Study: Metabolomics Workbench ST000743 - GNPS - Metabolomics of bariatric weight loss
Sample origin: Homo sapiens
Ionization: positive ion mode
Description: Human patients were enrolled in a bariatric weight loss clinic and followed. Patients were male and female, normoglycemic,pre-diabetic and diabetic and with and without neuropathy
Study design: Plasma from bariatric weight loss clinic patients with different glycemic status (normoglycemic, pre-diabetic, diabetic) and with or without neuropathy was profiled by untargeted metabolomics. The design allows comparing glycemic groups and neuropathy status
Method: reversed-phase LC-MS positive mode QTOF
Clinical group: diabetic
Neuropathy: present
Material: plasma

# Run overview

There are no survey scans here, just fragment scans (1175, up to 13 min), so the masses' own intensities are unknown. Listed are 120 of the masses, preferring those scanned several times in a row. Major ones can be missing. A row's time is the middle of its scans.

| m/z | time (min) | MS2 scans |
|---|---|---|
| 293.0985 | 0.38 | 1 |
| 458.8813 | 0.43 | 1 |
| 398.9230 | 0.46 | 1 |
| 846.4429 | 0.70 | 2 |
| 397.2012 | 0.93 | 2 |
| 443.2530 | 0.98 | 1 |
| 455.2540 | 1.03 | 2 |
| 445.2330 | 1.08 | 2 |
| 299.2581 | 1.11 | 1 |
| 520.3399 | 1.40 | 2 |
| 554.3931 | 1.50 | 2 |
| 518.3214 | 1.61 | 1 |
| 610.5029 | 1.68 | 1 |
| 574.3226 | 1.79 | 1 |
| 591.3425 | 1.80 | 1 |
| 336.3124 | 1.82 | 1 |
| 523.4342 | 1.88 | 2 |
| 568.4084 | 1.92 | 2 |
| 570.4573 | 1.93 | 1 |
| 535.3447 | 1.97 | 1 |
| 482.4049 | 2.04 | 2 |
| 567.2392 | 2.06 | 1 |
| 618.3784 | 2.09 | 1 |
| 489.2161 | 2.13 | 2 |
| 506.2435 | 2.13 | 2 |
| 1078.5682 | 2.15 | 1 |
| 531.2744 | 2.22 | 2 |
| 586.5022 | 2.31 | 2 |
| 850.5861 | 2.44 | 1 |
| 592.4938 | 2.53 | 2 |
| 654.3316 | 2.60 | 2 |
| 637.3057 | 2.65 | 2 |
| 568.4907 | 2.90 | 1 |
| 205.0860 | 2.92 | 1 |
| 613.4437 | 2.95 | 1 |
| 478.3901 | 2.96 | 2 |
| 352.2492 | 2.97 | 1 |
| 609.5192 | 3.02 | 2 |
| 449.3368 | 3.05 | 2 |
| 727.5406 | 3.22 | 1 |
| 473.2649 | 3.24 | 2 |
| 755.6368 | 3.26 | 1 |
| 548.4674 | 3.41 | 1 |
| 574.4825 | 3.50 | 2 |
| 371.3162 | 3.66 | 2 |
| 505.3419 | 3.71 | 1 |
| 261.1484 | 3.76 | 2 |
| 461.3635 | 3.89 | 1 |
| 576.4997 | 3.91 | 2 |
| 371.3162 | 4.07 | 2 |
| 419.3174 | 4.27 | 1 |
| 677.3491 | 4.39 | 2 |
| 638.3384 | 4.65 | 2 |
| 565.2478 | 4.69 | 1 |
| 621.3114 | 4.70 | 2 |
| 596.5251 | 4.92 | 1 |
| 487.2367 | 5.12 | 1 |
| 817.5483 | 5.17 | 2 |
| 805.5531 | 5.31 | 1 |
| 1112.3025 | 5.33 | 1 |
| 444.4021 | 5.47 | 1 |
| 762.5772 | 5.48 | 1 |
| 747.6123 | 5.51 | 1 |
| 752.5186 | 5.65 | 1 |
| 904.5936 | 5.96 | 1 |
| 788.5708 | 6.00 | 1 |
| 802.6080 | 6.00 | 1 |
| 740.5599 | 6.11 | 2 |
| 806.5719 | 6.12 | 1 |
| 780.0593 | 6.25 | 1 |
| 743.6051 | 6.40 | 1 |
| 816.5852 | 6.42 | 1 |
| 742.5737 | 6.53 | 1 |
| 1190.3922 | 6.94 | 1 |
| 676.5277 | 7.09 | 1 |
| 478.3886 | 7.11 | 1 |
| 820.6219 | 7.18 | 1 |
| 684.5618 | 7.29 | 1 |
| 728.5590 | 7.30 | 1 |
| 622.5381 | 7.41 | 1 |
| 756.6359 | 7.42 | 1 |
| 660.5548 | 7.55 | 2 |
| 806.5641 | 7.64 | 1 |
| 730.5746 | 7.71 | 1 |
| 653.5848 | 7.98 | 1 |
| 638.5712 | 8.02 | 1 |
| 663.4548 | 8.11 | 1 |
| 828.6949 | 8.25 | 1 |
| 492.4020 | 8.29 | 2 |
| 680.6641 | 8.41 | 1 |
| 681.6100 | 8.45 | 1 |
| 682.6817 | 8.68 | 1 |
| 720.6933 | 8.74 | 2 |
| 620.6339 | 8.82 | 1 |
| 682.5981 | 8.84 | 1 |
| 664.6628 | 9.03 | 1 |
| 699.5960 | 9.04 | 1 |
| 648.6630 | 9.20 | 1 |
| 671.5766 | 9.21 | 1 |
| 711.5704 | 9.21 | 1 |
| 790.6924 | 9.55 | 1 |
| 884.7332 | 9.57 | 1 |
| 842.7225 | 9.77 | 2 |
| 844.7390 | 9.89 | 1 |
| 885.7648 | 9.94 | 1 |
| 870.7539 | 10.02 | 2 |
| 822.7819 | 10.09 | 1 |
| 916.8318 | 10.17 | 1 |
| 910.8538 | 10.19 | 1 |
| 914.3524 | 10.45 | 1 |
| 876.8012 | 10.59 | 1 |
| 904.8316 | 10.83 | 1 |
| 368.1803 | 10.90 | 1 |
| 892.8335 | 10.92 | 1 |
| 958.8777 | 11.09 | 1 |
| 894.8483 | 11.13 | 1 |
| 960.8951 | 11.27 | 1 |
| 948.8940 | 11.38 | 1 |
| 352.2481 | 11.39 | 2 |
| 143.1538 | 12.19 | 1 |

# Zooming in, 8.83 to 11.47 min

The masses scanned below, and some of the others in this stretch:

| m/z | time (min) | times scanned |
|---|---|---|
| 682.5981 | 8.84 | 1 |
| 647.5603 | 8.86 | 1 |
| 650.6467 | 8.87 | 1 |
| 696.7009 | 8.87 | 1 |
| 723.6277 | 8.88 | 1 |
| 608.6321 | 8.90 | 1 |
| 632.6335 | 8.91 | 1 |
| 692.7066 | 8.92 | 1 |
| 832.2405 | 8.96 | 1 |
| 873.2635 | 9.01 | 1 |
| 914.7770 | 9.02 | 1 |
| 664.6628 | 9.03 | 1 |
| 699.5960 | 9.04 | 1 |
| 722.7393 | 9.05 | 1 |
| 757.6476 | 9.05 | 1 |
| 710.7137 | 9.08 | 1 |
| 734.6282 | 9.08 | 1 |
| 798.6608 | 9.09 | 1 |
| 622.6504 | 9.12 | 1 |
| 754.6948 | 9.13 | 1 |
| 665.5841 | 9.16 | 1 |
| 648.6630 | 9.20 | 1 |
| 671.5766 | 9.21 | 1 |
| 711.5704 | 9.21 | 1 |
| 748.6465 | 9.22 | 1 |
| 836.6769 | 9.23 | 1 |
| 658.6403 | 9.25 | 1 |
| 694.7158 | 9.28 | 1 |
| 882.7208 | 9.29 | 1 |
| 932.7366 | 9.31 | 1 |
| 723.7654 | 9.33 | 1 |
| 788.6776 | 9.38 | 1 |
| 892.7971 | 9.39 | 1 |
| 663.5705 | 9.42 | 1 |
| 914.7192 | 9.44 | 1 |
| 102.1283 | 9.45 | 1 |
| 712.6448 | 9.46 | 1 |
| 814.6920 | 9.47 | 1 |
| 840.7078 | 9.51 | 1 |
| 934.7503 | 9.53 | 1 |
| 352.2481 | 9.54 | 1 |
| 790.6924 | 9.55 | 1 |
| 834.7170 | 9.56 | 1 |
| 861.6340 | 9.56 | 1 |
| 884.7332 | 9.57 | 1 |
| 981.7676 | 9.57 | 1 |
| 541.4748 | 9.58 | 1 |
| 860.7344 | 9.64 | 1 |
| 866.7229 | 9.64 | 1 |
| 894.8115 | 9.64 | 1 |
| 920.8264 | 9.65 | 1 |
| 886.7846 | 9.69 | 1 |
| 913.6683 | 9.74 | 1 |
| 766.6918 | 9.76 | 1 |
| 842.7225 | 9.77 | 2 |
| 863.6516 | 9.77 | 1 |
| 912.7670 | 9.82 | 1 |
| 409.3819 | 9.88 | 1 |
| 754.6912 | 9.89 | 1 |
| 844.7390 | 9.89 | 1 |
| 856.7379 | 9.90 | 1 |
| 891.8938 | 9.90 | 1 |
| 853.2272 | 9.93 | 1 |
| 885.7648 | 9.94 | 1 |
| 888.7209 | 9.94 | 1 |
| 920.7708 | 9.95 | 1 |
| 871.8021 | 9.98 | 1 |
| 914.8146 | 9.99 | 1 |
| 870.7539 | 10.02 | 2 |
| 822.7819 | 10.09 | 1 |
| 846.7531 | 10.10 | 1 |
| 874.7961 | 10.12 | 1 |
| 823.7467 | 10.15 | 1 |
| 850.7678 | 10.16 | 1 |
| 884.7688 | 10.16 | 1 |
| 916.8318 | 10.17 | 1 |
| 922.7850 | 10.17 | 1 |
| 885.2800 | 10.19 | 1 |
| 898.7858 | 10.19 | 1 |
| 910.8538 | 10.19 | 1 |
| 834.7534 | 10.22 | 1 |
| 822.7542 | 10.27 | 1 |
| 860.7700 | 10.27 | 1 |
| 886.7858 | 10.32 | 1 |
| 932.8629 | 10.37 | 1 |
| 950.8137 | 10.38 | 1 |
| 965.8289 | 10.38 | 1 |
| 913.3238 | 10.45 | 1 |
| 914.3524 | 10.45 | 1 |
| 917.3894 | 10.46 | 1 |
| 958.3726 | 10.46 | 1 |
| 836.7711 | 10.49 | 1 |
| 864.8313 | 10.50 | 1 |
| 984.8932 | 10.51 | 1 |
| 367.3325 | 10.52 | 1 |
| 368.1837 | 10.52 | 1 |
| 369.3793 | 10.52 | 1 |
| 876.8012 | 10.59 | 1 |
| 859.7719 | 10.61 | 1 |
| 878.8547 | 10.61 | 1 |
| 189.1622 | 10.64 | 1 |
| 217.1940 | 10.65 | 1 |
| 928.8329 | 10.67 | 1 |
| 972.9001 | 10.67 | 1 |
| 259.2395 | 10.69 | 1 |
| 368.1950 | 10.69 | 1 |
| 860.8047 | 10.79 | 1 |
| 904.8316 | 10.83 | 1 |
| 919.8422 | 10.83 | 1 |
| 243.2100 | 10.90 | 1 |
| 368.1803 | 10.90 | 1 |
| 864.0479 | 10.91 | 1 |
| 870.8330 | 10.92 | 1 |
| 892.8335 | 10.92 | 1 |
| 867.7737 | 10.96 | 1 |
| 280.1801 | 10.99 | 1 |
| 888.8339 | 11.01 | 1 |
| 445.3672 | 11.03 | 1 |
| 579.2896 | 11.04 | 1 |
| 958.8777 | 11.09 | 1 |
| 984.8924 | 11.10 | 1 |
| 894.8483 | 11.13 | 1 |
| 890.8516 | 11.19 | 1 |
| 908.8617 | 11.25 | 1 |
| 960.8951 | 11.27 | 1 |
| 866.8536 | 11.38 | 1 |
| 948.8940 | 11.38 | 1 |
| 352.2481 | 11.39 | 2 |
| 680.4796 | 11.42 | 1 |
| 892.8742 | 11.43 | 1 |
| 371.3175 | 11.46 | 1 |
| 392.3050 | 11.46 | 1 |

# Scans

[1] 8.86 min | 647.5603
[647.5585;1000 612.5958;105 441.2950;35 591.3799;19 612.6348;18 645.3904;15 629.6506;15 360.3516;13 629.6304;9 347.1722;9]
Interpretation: Best ion formula, uncertain: C39H76NaO5+.

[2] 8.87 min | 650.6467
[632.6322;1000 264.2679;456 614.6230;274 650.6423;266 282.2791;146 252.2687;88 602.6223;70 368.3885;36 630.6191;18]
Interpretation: Cer 18:1;O2/24:0, C42H83NO3, [M+H]+; ceramide by its class-specific fragments. Double-bond positions are not determined.
Peak assignments:
- 650.6423: C42H84NO3+ (precursor)
- 632.6322: C42H82NO2+ (H2O lost)
- 614.6230: C42H80NO+ (2 H2O lost)
- 602.6223: C41H80NO+ (CH4O2 lost)
- 282.2791: C18H36NO+
- 264.2679: C18H34N+
- 252.2687: C17H34N+

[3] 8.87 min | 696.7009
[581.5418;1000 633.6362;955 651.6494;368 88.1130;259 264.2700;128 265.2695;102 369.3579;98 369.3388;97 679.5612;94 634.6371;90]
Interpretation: Likely inorganic or metal-containing ion.

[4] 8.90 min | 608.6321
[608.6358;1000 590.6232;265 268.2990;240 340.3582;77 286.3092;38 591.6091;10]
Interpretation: Ion C40H82NO2+, likely [M+H]+ of C40H81NO2; structure open. Likely class: Fatty Acyls.
Peak assignments:
- 608.6358: C40H82NO2+ (precursor)
- 590.6232: C40H80NO+ (H2O lost)
- 340.3582: C22H46NO+
- 286.3092: C18H40NO+
- 268.2990: C18H38N+

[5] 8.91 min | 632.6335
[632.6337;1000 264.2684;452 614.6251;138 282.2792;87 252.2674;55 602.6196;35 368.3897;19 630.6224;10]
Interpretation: Appears at about the same time as scan 2, and the two masses fit one molecule, C42H83NO3, as [M+H]+ there and [M+H-H2O]+ here. That would make the ion C42H82NO2+.
Peak assignments:
- 632.6337: C42H82NO2+ (precursor)
- 614.6251: C42H80NO+ (H2O lost)
- 602.6196: C41H80NO+ (CH2O lost)
- 368.3897: C24H50NO+
- 282.2792: C18H36NO+
- 264.2684: C18H34N+
- 252.2674: C17H34N+

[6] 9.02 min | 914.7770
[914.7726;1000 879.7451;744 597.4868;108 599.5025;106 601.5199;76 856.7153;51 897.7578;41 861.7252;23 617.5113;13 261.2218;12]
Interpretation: Ion C57H104NO7+, likely [M+NH4]+ of C57H100O7; structure open. Likely class: Glycerolipids.
Peak assignments:
- 914.7726: C57H104NO7+ (precursor)
- 897.7578: C57H101O7+ (NH3 lost)
- 879.7451: C57H99O6+ (H2O + NH3 lost)
- 601.5199: C39H69O4+
- 599.5025: C39H67O4+
- 597.4868: C39H65O4+

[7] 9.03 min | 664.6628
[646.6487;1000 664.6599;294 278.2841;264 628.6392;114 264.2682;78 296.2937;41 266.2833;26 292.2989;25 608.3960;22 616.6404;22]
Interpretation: Ion C43H86NO3+, likely [M+H]+ of C43H85NO3; structure open. Likely class: Sphingolipids.
Peak assignments:
- 664.6599: C43H86NO3+ (precursor)
- 646.6487: C43H84NO2+ (H2O lost)
- 628.6392: C43H82NO+ (2 H2O lost)
- 296.2937: C19H38NO+
- 278.2841: C19H36N+
- 264.2682: C18H34N+

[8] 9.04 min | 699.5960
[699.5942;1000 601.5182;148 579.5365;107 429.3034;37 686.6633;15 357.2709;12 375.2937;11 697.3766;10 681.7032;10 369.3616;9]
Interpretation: Likely inorganic or metal-containing ion.

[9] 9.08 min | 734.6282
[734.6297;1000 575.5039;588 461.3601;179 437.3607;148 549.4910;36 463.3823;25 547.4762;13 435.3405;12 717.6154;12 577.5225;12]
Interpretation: triacylglycerol; TG 42:3; C45H80O6; [M+NH4]+. Only the total of carbons and double bonds is known.
Peak assignments:
- 734.6297: C45H84NO6+ (precursor)
- 575.5039: C37H67O4+ (C8H17NO2 lost)
- 461.3601: C29H49O4+
- 437.3607: C27H49O4+

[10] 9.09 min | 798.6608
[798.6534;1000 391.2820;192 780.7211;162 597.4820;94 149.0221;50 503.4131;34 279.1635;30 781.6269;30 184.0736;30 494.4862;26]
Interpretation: Lipid: TG 47:6 (C50H84O6, [M+NH4]+).
Peak assignments:
- 798.6534: C50H88NO6+ (precursor)
- 494.4862: C36H62+•
- 391.2820: C24H39O4+
- 149.0221: C8H5O3+

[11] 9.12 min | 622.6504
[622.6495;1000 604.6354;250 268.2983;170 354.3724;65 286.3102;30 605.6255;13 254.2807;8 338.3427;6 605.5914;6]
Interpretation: The ion is C41H84NO2+. Likely class: Fatty Acyls.
Peak assignments:
- 622.6495: C41H84NO2+ (precursor)
- 605.6255: C41H81O2+ (NH3 lost)
- 604.6354: C41H82NO+ (H2O lost)
- 354.3724: C23H48NO+
- 286.3102: C18H40NO+
- 268.2983: C18H38N+

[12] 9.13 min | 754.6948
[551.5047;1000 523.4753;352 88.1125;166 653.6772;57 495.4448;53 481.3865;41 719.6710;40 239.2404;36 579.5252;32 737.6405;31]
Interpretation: Best ion formula, uncertain: C46H92NO6+.
Peak assignments:
- 653.6772: C43H89O3+ (C3H3NO3 lost)
- 551.5047: C35H67O4+

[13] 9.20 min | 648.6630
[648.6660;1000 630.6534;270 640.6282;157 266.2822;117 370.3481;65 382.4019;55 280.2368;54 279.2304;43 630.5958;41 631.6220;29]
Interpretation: Best ion formula, uncertain: C43H86NO2+.
Peak assignments:
- 648.6660: C43H86NO2+ (precursor)
- 630.6534: C43H84NO+ (H2O lost)
- 382.4019: C25H52NO+
- 279.2304: C18H31O2+
- 266.2822: C18H36N+
Structure candidates for C43H85NO2 [M+H]+, most likely first:
- CCCCCCCCCCCCCC=CC(O)C(C)NC(=O)CCCCCCCCCCCCCCCCCCCCCCCC (in silico) (12%)
- other (88%)

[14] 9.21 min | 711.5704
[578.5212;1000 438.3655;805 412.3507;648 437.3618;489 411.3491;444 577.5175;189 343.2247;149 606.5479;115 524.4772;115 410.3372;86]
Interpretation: Best ion formula, uncertain: C47H76NaO3+. Another ion of the same compound would help confirm this.

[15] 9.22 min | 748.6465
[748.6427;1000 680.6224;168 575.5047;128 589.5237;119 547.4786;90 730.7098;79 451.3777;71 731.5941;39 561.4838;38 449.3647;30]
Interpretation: Level 4: C46H86NO6+.
Peak assignments:
- 748.6427: C46H86NO6+ (precursor)
- 575.5047: C37H67O4+ (C9H19NO2 lost)
- 561.4838: C36H65O4+ (C10H21NO2 lost)
- 451.3777: C28H51O4+

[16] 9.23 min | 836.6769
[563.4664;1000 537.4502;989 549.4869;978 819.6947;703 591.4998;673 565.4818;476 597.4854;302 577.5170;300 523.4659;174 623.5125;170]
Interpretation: Best ion formula, uncertain: C53H90NO6+. Likely class: Glycerolipids.
Peak assignments:
- 623.5125: C37H69NO6+•
- 597.4854: C39H65O4+
- 577.5170: C37H69O4+
- 565.4818: C35H65O5+
- 563.4664: C35H63O5+
- 549.4869: C35H65O4+
- 537.4502: C33H61O5+

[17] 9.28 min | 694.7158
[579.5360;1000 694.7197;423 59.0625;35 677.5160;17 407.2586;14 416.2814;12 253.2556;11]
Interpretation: Likely inorganic or metal-containing ion.

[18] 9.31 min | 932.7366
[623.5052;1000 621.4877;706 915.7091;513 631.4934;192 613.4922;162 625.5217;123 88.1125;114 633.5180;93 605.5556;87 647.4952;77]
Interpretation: Best ion formula, uncertain: C59H98NO7+.
Peak assignments:
- 915.7091: C59H95O7+ (NH3 lost)
- 631.4934: C39H67O6+
- 621.4877: C41H65O4+

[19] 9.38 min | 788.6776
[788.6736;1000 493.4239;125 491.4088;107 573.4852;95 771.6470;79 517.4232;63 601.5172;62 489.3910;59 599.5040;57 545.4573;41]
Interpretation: [M+NH4]+ of TG 46:4, C49H86O6 (rule-based lipid annotation). Sum composition; the individual chains are not resolved.
Peak assignments:
- 788.6736: C49H90NO6+ (precursor)
- 771.6470: C49H87O6+ (NH3 lost)
- 601.5172: C39H69O4+ (C10H21NO2 lost)
- 599.5040: C39H67O4+ (C10H23NO2 lost)
- 573.4852: C37H65O4+
- 545.4573: C35H61O4+
- 517.4232: C33H57O4+
- 493.4239: C31H57O4+
- 491.4088: C31H55O4+
- 489.3910: C31H53O4+

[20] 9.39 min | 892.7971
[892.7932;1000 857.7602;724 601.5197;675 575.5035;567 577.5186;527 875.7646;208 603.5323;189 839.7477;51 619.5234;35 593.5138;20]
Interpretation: Ion C55H106NO7+, likely [M+NH4]+ of C55H102O7; structure open. Likely class: Glycerolipids.
Peak assignments:
- 892.7932: C55H106NO7+ (precursor)
- 875.7646: C55H103O7+ (NH3 lost)
- 857.7602: C55H101O6+ (H2O + NH3 lost)
- 839.7477: C55H99O5+ (2 H2O + NH3 lost)
- 603.5323: C39H71O4+
- 577.5186: C37H69O4+
- 575.5035: C37H67O4+

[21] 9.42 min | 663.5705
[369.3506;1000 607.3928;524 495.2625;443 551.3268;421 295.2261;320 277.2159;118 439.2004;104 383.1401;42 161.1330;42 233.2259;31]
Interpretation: Ion C45H75O3+, likely [M+H]+ of C45H74O3; structure open.

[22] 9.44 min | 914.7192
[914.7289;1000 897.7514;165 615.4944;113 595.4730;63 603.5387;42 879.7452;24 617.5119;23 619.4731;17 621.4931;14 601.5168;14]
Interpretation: Level 4: C59H96NO6+.
Peak assignments:
- 914.7289: C59H96NO6+ (precursor)
- 619.4731: C41H63O4+
- 617.5119: C39H69O5+
- 615.4944: C39H67O5+
- 601.5168: C39H69O4+
- 595.4730: C39H63O4+

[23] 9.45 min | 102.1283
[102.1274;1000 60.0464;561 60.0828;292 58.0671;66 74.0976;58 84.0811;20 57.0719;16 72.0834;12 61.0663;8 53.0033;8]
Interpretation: Best ion formula, uncertain: C6H16N+.

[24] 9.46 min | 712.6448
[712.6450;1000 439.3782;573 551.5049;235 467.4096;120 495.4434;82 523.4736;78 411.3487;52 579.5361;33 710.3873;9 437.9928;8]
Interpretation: Level 3: TG 40:0 | C43H82O6 | [M+NH4]+. Only the total of carbons and double bonds is known.
Peak assignments:
- 712.6450: C43H86NO6+ (precursor)
- 551.5049: C35H67O4+ (C8H19NO2 lost)
- 523.4736: C33H63O4+ (C10H23NO2 lost)
- 467.4096: C29H55O4+
- 439.3782: C27H51O4+
- 411.3487: C25H47O4+

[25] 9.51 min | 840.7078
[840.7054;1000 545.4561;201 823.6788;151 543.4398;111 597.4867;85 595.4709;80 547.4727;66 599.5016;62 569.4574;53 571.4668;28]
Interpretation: Lipid: TG 50:6 (C53H90O6, [M+NH4]+).
Peak assignments:
- 840.7054: C53H94NO6+ (precursor)
- 823.6788: C53H91O6+ (NH3 lost)
- 599.5016: C39H67O4+
- 597.4867: C39H65O4+
- 595.4709: C39H63O4+
- 569.4574: C37H61O4+
- 547.4727: C35H63O4+
- 545.4561: C35H61O4+
- 543.4398: C35H59O4+

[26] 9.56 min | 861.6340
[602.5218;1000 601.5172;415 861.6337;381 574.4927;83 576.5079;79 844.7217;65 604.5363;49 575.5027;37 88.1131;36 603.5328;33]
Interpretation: Comes out with scan 25, and together they fit one molecule, C53H90O6, as [M+NH4]+ there and [M+K]+ here. That would make the ion C53H90KO6+.

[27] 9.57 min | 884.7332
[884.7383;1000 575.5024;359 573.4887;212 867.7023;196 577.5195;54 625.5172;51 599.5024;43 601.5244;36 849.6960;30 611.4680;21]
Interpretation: Best ion formula, uncertain: C55H98NO7+.
Peak assignments:
- 884.7383: C55H98NO7+ (precursor)
- 867.7023: C55H95O7+ (NH3 lost)
- 849.6960: C55H93O6+ (H2O + NH3 lost)
- 625.5172: C41H69O4+
- 611.4680: C39H63O5+
- 599.5024: C39H67O4+
- 577.5195: C37H69O4+
- 575.5024: C37H67O4+
- 573.4887: C37H65O4+

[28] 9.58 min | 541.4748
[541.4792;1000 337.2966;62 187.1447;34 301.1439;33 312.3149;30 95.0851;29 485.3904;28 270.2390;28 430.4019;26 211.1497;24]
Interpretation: Fragments with one fitting formula: 95.0851 C7H11+. Formula: undetermined. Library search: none.

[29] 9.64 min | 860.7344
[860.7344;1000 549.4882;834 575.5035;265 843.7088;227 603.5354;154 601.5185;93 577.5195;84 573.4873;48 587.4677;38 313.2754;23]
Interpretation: Best ion formula, uncertain: C53H98NO7+.
Peak assignments:
- 860.7344: C53H98NO7+ (precursor)
- 843.7088: C53H95O7+ (NH3 lost)
- 603.5354: C39H71O4+
- 601.5185: C39H69O4+
- 587.4677: C37H63O5+
- 577.5195: C37H69O4+
- 575.5035: C37H67O4+
- 573.4873: C37H65O4+
- 549.4882: C35H65O4+

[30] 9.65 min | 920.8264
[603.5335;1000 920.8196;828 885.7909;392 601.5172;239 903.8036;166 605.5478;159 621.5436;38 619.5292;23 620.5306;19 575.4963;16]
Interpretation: Best ion formula, uncertain: C57H110NO7+.
Peak assignments:
- 920.8196: C57H110NO7+ (precursor)
- 903.8036: C57H107O7+ (NH3 lost)
- 885.7909: C57H105O6+ (H2O + NH3 lost)
- 605.5478: C39H73O4+
- 603.5335: C39H71O4+

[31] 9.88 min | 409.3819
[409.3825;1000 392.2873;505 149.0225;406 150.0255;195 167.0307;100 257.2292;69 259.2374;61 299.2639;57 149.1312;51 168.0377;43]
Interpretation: Best ion formula, uncertain: C30H49+. The call may need more than this one scan. Some main peaks are unassigned, so the spectrum may be mixed.

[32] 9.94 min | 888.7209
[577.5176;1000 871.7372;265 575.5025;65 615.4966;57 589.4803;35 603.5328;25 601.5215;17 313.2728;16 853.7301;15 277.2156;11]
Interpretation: Best ion formula, uncertain: C52H99NNaO8+. Another ion of the same compound would help confirm this.
Peak assignments:
- 615.4966: C37H68NaO5+

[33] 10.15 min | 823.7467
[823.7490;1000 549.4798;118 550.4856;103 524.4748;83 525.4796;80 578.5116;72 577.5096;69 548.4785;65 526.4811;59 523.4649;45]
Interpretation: Best ion formula, uncertain: C50H99N2O6+. Another ion of the same compound would help confirm this.

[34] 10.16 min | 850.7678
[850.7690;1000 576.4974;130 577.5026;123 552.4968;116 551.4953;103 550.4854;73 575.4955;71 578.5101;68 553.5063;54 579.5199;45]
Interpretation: Formula: undetermined. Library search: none. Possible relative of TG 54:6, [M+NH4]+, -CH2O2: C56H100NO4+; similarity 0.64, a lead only.

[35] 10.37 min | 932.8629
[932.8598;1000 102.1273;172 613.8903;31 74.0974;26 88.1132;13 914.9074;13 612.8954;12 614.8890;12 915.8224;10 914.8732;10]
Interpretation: Best ion formula, uncertain: C59H114NO6+. A better scan would help confirm this.

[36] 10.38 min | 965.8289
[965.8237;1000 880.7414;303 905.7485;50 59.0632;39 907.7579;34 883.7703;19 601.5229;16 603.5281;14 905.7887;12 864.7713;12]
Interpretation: Best ion formula, uncertain: C61H109N2O6+. Another ion of the same compound would help confirm this.
Peak assignments:
- 965.8237: C61H109N2O6+ (precursor)
- 907.7579: C58H101NO6+•
- 905.7887: C60H105O5+ (CH4N2O lost)
- 905.7485: C58H99NO6+•
- 883.7703: C57H103O6+ (C4H6N2 lost)
- 880.7414: C56H98NO6+ (C5H11N lost)
- 603.5281: C34H71N2O6+

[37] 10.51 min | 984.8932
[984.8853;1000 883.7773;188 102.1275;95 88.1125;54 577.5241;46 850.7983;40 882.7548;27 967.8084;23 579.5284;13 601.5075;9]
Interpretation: Fragments with one fitting formula: 102.1275 C6H16N+, 88.1125 C5H14N+. Formula: undetermined. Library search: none.

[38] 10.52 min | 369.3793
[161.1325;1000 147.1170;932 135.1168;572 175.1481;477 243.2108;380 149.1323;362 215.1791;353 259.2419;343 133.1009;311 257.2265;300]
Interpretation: Fragments with one fitting formula: 161.1325 C12H17+, 149.1323 C11H17+, 147.1170 C11H15+, 135.1168 C10H15+, 133.1009 C10H13+. Formula: undetermined. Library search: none.

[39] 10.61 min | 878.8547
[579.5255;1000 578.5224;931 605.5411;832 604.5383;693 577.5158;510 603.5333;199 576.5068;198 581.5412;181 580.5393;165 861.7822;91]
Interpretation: Best ion formula, uncertain: C56H112NO5+.

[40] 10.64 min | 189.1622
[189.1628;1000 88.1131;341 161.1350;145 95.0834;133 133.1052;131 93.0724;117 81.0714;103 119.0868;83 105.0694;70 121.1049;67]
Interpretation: Fragments with one fitting formula: 105.0694 C8H9+. Formula: undetermined. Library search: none.

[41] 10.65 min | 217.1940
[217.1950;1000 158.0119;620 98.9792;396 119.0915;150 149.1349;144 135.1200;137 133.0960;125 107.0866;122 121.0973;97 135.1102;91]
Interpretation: Best ion formula, uncertain: C16H25+. The call may need more than this one scan.

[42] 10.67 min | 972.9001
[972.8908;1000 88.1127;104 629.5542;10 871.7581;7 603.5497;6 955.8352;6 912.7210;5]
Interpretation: Best ion formula, uncertain: C62H118NO6+. Likely class: Glycerolipids. A better scan would help confirm this.

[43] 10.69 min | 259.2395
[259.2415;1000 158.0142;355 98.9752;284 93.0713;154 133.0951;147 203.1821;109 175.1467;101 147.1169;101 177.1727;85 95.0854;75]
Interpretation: Fragments with one fitting formula: 95.0854 C7H11+. Formula: undetermined. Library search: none.

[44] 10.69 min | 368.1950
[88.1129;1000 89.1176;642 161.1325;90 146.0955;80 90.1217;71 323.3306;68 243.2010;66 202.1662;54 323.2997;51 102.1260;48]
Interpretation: Fragments with one fitting formula: 161.1325 C12H17+, 146.0955 C10H12N+, 88.1129 C5H14N+. Formula: undetermined. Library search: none.

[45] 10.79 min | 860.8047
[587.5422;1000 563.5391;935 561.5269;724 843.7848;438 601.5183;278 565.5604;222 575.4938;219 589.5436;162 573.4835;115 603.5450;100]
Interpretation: Best ion formula, uncertain: C55H106NO5+.
Peak assignments:
- 589.5436: C38H71NO3+•
- 587.5422: C39H71O3+
- 563.5391: C37H71O3+

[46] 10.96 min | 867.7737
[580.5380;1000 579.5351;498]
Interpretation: Best ion formula, uncertain: C55H104NaO5+.
Peak assignments:
- 579.5351: C37H71O4+

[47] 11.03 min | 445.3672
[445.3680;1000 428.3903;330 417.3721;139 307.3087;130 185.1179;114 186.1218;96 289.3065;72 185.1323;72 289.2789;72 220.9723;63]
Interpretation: Best ion formula, uncertain: C29H49O3+. The call may need more than this one scan.

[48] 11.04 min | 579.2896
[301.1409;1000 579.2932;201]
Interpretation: Best ion formula, uncertain: C32H44NaO8+. A better scan would help confirm this.
Peak assignments:
- 579.2932: C32H44NaO8+ (precursor)
- 301.1409: C16H22NaO4+

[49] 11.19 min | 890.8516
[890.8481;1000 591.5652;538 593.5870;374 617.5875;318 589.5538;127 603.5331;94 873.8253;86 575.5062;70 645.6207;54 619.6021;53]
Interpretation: The ion is C57H112NO5+. Likely class: Glycerolipids.
Peak assignments:
- 890.8481: C57H112NO5+ (precursor)
- 873.8253: C57H109O5+ (NH3 lost)
- 645.6207: C43H81O3+
- 619.6021: C41H79O3+
- 617.5875: C41H77O3+
- 593.5870: C39H77O3+
- 589.5538: C39H73O3+

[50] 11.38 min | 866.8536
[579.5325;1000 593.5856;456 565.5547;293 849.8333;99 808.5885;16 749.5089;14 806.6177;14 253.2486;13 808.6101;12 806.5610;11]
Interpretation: Best ion formula, uncertain: C55H112NO5+. A better scan would help confirm this.

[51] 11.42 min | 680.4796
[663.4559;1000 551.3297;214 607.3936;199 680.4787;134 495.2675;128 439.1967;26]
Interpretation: [M+NH4]+ of C42H63O4P; probably Tris(2,4-di-tert-butylphenyl)phosphate, CC(C)(C)c1ccc(OP(=O)(Oc2ccc(C(C)(C)C)cc2C(C)(C)C)Oc2ccc(C(C)(C)C)cc2C(C)(C)C)c(C(C)(C)C)c1 or a near isomer. Likely class: Organic phosphoric acids and derivatives.
Peak assignments:
- 680.4787: C42H67NO4P+ (precursor)
- 663.4559: C42H64O4P+ (NH3 lost)
- 607.3936: C38H56O4P+ (C4H11N lost)
- 551.3297: C34H48O4P+ (C8H19N lost)
- 495.2675: C30H40O4P+ (C12H27N lost)
Structure candidates for C42H63O4P [M+NH4]+, most likely first:
- Tris(2,4-di-tert-butylphenyl)phosphate, CC(C)(C)c1ccc(OP(=O)(Oc2ccc(C(C)(C)C)cc2C(C)(C)C)Oc2ccc(C(C)(C)C)cc2C(C)(C)C)c(C(C)(C)C)c1 (36%)
- tris(3,5-ditert-butylphenyl) phosphate, CC(C)(C)c1cc(OP(=O)(Oc2cc(C(C)(C)C)cc(C(C)(C)C)c2)Oc2cc(C(C)(C)C)cc(C(C)(C)C)c2)cc(C(C)(C)C)c1 (4%)
- other (60%)

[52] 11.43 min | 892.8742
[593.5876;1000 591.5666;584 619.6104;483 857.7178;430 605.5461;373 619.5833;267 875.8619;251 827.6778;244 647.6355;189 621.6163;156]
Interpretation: The ion is C57H114NO5+. A better scan would help confirm this.

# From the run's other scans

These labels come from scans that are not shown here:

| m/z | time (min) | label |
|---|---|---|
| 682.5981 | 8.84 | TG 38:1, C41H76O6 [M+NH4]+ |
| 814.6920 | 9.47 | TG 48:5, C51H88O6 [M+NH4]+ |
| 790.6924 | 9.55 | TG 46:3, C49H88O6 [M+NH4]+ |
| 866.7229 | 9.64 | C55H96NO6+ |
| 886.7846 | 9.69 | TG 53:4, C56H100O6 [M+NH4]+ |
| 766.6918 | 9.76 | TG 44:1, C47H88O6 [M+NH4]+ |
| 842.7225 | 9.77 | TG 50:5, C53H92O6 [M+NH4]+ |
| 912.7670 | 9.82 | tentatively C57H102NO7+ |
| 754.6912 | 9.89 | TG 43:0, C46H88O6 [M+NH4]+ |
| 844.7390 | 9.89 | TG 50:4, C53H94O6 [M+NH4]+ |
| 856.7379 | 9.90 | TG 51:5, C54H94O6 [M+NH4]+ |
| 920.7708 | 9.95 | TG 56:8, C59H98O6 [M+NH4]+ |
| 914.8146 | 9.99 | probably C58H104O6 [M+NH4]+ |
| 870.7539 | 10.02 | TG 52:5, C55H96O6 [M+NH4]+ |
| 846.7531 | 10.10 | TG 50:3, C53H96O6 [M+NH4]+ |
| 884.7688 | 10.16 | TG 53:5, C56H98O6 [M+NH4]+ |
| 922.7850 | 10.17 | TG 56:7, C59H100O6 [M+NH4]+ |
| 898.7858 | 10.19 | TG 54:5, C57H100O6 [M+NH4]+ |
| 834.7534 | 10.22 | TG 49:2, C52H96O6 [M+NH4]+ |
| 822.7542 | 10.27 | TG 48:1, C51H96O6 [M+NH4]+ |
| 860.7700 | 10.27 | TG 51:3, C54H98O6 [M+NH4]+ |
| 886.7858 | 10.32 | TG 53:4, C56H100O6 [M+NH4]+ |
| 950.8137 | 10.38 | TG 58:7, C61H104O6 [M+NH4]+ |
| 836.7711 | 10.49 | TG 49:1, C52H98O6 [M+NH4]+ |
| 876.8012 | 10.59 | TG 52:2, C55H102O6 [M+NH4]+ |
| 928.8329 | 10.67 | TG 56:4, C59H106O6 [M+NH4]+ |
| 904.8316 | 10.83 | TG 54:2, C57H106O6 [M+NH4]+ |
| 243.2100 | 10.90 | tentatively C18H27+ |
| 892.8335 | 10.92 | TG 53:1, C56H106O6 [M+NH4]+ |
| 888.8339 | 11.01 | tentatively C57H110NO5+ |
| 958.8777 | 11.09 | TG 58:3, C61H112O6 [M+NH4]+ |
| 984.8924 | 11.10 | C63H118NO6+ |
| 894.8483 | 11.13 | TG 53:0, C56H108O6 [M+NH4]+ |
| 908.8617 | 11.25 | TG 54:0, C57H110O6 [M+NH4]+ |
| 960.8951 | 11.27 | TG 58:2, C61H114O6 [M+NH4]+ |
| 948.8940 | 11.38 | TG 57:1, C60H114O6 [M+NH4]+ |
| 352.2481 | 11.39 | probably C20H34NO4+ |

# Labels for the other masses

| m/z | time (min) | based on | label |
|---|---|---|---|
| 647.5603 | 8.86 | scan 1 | tentatively C39H76NaO5+ |
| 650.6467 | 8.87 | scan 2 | Cer 18:1;O2/24:0, C42H83NO3 [M+H]+ |
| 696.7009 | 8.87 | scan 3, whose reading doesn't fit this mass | unknown |
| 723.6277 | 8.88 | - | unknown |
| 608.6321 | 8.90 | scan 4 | probably C40H81NO2 [M+H]+ |
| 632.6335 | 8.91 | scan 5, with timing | probably [M+H-H2O]+ of the molecule that gives 650.6467 (Cer 18:1;O2/24:0) |
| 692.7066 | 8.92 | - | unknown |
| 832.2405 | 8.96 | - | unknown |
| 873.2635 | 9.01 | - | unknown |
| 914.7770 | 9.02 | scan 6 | probably C57H100O7 [M+NH4]+ |
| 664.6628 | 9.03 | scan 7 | probably C43H85NO3 [M+H]+ |
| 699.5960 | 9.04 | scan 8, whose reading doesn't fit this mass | unknown |
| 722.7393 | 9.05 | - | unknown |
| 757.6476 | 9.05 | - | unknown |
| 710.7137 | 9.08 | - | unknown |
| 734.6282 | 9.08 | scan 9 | TG 42:3, C45H80O6 [M+NH4]+ |
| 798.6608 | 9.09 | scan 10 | TG 47:6, C50H84O6 [M+NH4]+ |
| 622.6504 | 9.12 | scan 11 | C41H84NO2+ |
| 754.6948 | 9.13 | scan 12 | tentatively C46H92NO6+ |
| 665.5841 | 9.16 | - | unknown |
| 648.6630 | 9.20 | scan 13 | tentatively C43H86NO2+ |
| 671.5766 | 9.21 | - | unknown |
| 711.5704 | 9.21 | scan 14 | tentatively C47H76NaO3+ |
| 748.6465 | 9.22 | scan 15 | C46H86NO6+ |
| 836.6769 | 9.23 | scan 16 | tentatively C53H90NO6+ |
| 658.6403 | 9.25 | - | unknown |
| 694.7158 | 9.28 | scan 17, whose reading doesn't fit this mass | unknown |
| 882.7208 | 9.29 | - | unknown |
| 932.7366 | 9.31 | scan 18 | tentatively C59H98NO7+ |
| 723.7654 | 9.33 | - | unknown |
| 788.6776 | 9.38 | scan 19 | TG 46:4, C49H86O6 [M+NH4]+ |
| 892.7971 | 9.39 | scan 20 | probably C55H102O7 [M+NH4]+ |
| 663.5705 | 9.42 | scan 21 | probably C45H74O3 [M+H]+ |
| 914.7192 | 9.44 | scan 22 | C59H96NO6+ |
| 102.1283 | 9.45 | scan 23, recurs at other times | tentatively C6H16N+ (perhaps background, or a peak's tail) |
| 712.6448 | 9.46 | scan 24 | TG 40:0, C43H82O6 [M+NH4]+ |
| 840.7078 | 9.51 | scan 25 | TG 50:6, C53H90O6 [M+NH4]+ |
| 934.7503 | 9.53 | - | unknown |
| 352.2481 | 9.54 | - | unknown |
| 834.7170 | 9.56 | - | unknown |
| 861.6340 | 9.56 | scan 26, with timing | probably [M+K]+ of the molecule that gives 840.7078 (TG 50:6) |
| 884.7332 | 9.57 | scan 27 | tentatively C55H98NO7+ |
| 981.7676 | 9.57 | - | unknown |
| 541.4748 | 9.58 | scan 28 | unknown |
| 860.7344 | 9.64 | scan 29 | tentatively C53H98NO7+ |
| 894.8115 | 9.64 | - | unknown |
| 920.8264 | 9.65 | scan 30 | tentatively C57H110NO7+ |
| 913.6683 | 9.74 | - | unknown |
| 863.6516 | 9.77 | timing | probably [M+K]+ of the molecule that gives 842.7225 (TG 50:5) |
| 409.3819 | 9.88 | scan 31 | tentatively C30H49+ (the spectrum may be mixed) |
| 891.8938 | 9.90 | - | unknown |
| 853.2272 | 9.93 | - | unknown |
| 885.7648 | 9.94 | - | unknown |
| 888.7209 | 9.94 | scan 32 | tentatively C52H99NNaO8+ |
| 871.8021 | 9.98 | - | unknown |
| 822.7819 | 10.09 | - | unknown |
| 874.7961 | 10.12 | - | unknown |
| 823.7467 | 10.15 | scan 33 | tentatively C50H99N2O6+ |
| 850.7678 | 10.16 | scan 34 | unknown |
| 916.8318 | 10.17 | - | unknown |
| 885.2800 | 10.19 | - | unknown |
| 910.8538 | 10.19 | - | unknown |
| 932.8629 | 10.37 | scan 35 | tentatively C59H114NO6+ |
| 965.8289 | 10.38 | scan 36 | tentatively C61H109N2O6+ |
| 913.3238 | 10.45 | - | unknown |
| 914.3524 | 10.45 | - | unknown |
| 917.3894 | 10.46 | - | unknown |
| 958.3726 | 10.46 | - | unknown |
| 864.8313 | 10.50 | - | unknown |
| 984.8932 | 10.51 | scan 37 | unknown |
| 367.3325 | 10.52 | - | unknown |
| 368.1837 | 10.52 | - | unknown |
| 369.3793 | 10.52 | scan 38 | unknown |
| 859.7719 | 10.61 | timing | probably [M+H]+ of the molecule that gives 876.8012 (TG 52:2) |
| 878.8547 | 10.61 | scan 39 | tentatively C56H112NO5+ |
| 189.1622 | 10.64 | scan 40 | unknown |
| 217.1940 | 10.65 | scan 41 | tentatively C16H25+ |
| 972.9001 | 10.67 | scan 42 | tentatively C62H118NO6+ |
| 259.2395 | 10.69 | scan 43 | unknown |
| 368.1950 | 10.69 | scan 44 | unknown |
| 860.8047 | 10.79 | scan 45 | tentatively C55H106NO5+ |
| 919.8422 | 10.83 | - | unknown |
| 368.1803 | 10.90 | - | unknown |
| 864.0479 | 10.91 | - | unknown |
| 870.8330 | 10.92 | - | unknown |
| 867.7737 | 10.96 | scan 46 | tentatively C55H104NaO5+ |
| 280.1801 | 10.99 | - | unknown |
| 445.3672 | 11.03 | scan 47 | tentatively C29H49O3+ |
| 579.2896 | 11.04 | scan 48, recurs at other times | tentatively C32H44NaO8+ (perhaps background, or a peak's tail) |
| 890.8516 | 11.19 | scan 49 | C57H112NO5+ |
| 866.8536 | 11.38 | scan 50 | tentatively C55H112NO5+ |
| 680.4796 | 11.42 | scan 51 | likely Tris(2,4-di-tert-butylphenyl)phosphate or an isomer, C42H63O4P [M+NH4]+, usually a lab contaminant |
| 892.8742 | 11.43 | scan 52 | probably C57H114NO5+ |
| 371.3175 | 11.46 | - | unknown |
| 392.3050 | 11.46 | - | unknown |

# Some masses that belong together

- At 8.87 min, 2 masses probably come from one molecule, Cer 18:1;O2/24:0 (C42H83NO3): 650.6467 [M+H]+ and 632.6335 [M+H-H2O]+.
- At 9.51 min, 2 masses probably come from one molecule, TG 50:6 (C53H90O6): 840.7078 [M+NH4]+ and 861.6340 [M+K]+.
- At 9.77 min, 2 masses probably come from one molecule, TG 50:5 (C53H92O6): 842.7225 [M+NH4]+ and 863.6516 [M+K]+.
- At 10.59 min, 2 masses probably come from one molecule, TG 52:2 (C55H102O6): 876.8012 [M+NH4]+ and 859.7719 [M+H]+.